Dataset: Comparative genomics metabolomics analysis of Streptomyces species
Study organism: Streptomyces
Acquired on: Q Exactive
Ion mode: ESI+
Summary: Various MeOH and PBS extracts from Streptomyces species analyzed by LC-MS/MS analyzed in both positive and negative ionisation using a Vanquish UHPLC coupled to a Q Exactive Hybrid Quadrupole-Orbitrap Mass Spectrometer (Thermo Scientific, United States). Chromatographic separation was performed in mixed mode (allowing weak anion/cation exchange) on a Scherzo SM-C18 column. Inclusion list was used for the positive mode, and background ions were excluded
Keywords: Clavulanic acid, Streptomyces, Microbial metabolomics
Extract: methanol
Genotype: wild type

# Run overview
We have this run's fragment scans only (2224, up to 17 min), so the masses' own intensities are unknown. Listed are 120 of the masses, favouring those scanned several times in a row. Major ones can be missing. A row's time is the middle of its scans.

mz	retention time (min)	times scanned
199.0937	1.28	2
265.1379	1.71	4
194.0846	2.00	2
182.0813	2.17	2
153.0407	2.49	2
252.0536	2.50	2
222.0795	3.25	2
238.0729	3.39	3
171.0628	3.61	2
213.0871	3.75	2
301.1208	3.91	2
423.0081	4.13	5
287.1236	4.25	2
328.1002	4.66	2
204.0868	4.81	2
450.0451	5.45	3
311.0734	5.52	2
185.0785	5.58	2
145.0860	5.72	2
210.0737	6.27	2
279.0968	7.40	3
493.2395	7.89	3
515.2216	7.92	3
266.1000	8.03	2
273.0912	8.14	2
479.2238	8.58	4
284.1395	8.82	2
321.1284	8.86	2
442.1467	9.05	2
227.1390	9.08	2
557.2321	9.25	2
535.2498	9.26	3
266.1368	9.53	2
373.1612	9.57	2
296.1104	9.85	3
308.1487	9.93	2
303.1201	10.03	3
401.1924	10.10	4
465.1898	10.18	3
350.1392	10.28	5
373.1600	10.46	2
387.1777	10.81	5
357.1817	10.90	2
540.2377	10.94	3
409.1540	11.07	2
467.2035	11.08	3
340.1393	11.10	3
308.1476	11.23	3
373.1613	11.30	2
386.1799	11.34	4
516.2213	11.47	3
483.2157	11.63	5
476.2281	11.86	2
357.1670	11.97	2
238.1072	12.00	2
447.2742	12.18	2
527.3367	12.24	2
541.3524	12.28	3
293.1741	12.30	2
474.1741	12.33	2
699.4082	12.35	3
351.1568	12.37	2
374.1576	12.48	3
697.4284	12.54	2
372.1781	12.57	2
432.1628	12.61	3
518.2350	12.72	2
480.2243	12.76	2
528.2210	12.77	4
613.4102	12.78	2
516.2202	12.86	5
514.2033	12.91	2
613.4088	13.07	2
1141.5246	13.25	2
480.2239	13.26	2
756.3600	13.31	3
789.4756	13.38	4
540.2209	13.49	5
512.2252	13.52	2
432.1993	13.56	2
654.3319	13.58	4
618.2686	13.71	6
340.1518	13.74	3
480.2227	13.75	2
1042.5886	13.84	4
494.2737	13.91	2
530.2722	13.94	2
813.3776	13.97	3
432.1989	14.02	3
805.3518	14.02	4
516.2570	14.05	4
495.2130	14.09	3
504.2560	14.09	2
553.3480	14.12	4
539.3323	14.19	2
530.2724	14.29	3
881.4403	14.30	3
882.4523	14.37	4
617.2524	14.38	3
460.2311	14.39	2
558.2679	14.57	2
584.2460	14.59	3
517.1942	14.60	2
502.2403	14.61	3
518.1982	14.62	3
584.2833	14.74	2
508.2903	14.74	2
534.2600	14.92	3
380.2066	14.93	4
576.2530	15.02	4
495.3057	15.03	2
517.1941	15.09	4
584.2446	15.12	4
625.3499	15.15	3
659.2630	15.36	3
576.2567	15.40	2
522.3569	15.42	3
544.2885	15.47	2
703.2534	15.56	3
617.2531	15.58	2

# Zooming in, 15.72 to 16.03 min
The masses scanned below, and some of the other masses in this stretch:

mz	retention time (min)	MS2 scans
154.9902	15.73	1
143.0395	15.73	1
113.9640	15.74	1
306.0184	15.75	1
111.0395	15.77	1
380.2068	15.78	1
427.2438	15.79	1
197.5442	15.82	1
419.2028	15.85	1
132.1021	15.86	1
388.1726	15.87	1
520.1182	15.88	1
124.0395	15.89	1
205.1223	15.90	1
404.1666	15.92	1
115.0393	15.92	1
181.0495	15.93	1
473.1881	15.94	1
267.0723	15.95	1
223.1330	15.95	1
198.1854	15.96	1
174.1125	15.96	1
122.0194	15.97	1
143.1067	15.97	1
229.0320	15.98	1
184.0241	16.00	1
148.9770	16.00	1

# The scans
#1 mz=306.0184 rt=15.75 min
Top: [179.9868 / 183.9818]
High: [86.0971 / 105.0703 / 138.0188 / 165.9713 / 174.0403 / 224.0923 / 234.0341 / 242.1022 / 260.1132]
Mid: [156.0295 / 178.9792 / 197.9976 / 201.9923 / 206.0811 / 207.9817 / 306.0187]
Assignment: Fragments with one fitting formula: 105.0703 C8H9+, 86.0971 C5H12N+. Commonly read as 86.0971 (leucine or isoleucine immonium), though other structures fit. No formula scored well. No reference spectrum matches.

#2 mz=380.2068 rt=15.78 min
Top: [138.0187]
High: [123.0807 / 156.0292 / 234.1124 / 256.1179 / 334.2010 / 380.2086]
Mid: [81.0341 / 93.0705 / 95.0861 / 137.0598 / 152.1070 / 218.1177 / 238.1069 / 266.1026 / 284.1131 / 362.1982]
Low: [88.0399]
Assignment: Tentatively Homoharzianic acid, CCCC=CC=CC(O)=C1C(=O)C(CC(O)(C(=O)O)C(C)CC)N(C)C1=O (C20H29NO6, [M+H]+).
Annotated peaks:
  380.2086 C20H30NO6+ precursor
  362.1982 C20H28NO5+ (loss of H2O)
  334.2010 C19H28NO4+ (loss of CH2O2)
  284.1131 C13H18NO6+ (loss of C7H12)
  266.1026 C13H16NO5+
  256.1179 C12H18NO5+
  238.1069 C12H16NO4+
  234.1124 C13H16NO3+
  218.1177 C13H16NO2+
  156.0292 C6H6NO4+
  152.1070 C9H14NO+
  138.0187 C6H4NO3+
  137.0598 C8H9O2+
  123.0807 C8H11O+
  95.0861 C7H11+
  93.0705 C7H9+
  88.0399 C3H6NO2+
  81.0341 C5H5O+
Structure candidates for C20H29NO6 [M+H]+, most likely first:
  Homoharzianic acid, CCCC=CC=CC(O)=C1C(=O)C(CC(O)(C(=O)O)C(C)CC)N(C)C1=O, p=56%
  something else, p=44%

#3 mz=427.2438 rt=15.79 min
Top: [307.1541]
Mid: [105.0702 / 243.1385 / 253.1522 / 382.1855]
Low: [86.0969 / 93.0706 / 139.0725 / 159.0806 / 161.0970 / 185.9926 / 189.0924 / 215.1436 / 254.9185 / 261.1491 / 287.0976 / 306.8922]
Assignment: Neutral losses: C2H7N to 382.1855. Fragments with one fitting formula: 105.0702 C8H9+. No formula scored well. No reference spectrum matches.

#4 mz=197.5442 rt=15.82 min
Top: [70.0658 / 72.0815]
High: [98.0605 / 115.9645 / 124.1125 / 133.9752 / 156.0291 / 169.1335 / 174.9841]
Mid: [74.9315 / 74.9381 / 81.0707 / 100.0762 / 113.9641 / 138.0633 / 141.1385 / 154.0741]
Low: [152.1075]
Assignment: No formula scored well. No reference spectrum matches.

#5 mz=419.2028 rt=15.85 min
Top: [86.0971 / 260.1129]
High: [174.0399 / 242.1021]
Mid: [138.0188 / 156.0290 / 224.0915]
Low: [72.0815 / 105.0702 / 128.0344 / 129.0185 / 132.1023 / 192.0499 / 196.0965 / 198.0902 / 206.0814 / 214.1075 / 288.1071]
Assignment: Fragments with one fitting formula: 132.1023 C6H14NO2+, 128.0344 C5H6NO3+, 86.0971 C5H12N+. Commonly read as 86.0971 (leucine or isoleucine immonium), though other structures fit. No formula scored well. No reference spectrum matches.

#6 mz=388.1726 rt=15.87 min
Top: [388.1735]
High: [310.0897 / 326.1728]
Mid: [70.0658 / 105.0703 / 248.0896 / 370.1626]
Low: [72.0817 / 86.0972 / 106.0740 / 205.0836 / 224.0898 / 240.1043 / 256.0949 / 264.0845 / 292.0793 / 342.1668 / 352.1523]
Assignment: C19H27NNaO6+; most likely C19H27NO6 as [M+Na]+. No structure assigned.
Annotated peaks:
  388.1735 C19H27NNaO6+ precursor
  370.1626 C19H25NNaO5+ (loss of H2O)
  326.1728 C18H25NNaO3+ (loss of CH2O3)
  292.0793 C12H15NNaO6+ (loss of C7H12)
  264.0845 C11H15NNaO5+
  256.0949 C13H15NNaO3+
  248.0896 C11H15NNaO4+
  224.0898 C9H15NNaO4+
  205.0836 C10H14NaO3+
  105.0703 C8H9+
  86.0972 C5H12N+
  72.0817 C4H10N+
  70.0658 C4H8N+
Structure candidates for C19H27NO6 [M+Na]+, most likely first:
  Harzianic acid, CCCC=CC=CC(O)=C1C(=O)C(CC(O)(C(=O)O)C(C)C)N(C)C1=O, p=44%
  CCCC=CC=CC(O)=C1C(=O)NC(CC(O)(C(=O)O)C(C)CC)C1=O (in silico), p=3%
  something else, p=53%

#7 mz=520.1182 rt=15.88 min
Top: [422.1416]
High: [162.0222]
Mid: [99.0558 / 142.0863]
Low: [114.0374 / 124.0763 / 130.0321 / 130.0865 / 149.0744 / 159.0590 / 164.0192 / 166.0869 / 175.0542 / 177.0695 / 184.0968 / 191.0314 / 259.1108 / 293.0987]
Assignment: Neutral losses: H3PO4 to 422.1416. Fragments with one fitting formula: 142.0863 C7H12NO2+, 124.0763 C7H10NO+, 99.0558 C4H7N2O+. Candidate ion formulas, none certain: C21H27N3NaO7S2+, score 0.15. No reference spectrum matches.

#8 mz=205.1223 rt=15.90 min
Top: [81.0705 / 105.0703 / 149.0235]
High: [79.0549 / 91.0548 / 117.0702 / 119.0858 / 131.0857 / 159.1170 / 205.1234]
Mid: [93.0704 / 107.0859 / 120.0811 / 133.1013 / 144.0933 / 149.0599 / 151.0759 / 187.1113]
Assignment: Neutral losses: H2O to 187.1113, CH2O2 to 159.1170, C4H8 to 149.0599. Fragments with one fitting formula: 159.1170 C12H15+, 151.0759 C9H11O2+, 133.1013 C10H13+, 131.0857 C10H11+, 119.0858 C9H11+, 117.0702 C9H9+, 107.0859 C8H11+, 105.0703 C8H9+, 93.0704 C7H9+, 91.0548 C7H7+, 81.0705 C6H9+, 79.0549 C6H7+. Commonly read as 91.0548 (benzyl or tropylium), though other structures fit. No formula scored well. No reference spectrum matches.

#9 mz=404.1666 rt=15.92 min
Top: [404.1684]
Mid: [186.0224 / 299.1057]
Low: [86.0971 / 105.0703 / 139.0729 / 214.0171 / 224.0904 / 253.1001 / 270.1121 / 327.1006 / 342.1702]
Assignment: Fragments with one fitting formula: 105.0703 C8H9+, 86.0971 C5H12N+. Commonly read as 86.0971 (leucine or isoleucine immonium), though other structures fit. No formula scored well. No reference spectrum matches.

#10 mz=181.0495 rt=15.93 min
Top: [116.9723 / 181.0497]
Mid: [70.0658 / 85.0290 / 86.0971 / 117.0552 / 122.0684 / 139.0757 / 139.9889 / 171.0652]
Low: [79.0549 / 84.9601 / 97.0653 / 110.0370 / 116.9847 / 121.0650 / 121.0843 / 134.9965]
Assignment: Fragments with one fitting formula: 121.0650 C8H9O+, 117.0552 C5H9O3+, 97.0653 C6H9O+, 85.0290 C4H5O2+, 79.0549 C6H7+. No formula scored well. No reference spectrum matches.

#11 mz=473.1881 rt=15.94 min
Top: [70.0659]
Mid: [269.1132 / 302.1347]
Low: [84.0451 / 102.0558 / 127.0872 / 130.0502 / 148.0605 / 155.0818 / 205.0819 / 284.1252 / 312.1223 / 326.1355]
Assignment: C19H29N4O10+; most likely C19H28N4O10 as [M+H]+. No structure assigned.
Annotated peaks:
  302.1347 C12H20N3O6+
  269.1132 C12H17N2O5+
  155.0818 C7H11N2O2+
  148.0605 C5H10NO4+
  70.0659 C4H8N+
Structure candidates for C19H28N4O10 [M+H]+, most likely first:
  CC(=O)NC(CCC(=O)O)C(=O)N1CCCC1C(=O)NC(CCC(=O)O)C(=O)NCC(=O)O (in silico), p=14%
  something else, p=86%

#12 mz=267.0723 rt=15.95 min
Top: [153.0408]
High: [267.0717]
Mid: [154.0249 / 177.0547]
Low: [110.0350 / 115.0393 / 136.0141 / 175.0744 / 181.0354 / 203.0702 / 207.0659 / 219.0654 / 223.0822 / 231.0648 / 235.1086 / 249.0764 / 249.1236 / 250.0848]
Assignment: Tentative composition C10H11N4O5+.
Annotated peaks:
  267.0717 C10H11N4O5+ precursor
  223.0822 C9H11N4O3+ (loss of CO2)
  154.0249 C5H4N3O3+
  153.0408 C5H5N4O2+
  115.0393 C5H7O3+
  110.0350 C4H4N3O+

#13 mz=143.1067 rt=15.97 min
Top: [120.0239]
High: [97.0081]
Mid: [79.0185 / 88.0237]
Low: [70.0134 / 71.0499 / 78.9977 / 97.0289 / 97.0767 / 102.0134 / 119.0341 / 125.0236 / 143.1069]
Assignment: Tentative composition C8H15O2+. This spectrum alone may not be enough to confirm it. Much of the strong signal is not assigned to this ion.

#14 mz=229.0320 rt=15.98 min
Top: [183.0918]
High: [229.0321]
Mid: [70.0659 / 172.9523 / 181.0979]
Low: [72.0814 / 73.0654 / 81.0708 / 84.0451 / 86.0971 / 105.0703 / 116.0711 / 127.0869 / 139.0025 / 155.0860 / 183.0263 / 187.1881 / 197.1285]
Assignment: Fragments with one fitting formula: 73.0654 C4H9O+. No formula scored well. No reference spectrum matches.

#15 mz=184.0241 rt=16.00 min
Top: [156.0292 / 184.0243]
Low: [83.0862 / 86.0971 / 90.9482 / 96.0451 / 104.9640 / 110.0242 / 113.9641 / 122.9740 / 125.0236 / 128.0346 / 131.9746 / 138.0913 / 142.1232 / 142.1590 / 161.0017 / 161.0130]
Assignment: Tentative composition C7H6NO5+. This spectrum alone may not be enough to confirm it.
Annotated peaks:
  184.0243 C7H6NO5+ precursor
  156.0292 C6H6NO4+ (loss of CO)
  128.0346 C5H6NO3+ (loss of C2O2)
  125.0236 C6H5O3+ (loss of CHNO2)
  110.0242 C5H4NO2+ (loss of C2H2O3)
Structure candidates for C7H5NO5 [M+H]+, most likely first:
  Chelidamic acid, O=C(O)c1cc(=O)cc(C(=O)O)[nH]1, p=17%
  6-formyloxy-4-oxo-1H-pyridine-2-carboxylic acid, O=COc1cc(=O)cc(C(=O)O)[nH]1, p=3%
  Enaminomycin A, NC1=C(C(=O)O)C(=O)C2OC2C1=O, p=3%
  something else, p=77%

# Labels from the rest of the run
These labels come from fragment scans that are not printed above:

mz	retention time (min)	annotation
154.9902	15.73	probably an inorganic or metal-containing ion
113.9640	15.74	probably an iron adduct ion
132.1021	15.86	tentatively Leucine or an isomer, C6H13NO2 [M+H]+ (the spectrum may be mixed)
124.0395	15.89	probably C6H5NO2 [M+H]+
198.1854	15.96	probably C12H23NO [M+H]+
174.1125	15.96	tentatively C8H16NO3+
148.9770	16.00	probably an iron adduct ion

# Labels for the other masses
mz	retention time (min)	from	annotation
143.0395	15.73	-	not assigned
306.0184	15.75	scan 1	not assigned
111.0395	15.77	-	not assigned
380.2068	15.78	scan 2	tentatively Homoharzianic acid, C20H29NO6 [M+H]+
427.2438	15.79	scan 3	not assigned
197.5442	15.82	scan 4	not assigned
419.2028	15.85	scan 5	not assigned
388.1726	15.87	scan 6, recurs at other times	probably C19H27NO6 [M+Na]+ (perhaps background, or a peak's tail)
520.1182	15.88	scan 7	not assigned
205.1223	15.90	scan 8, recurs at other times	not assigned (perhaps background, or a peak's tail)
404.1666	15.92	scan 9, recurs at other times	not assigned (perhaps background, or a peak's tail)
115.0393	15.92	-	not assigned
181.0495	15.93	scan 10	not assigned
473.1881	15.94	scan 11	probably C19H28N4O10 [M+H]+
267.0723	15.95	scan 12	tentatively C10H11N4O5+
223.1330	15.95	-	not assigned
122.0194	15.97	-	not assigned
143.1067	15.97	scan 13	tentatively C8H15O2+ (the spectrum may be mixed)
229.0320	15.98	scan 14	not assigned
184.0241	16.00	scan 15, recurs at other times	tentatively C7H6NO5+ (perhaps background, or a peak's tail)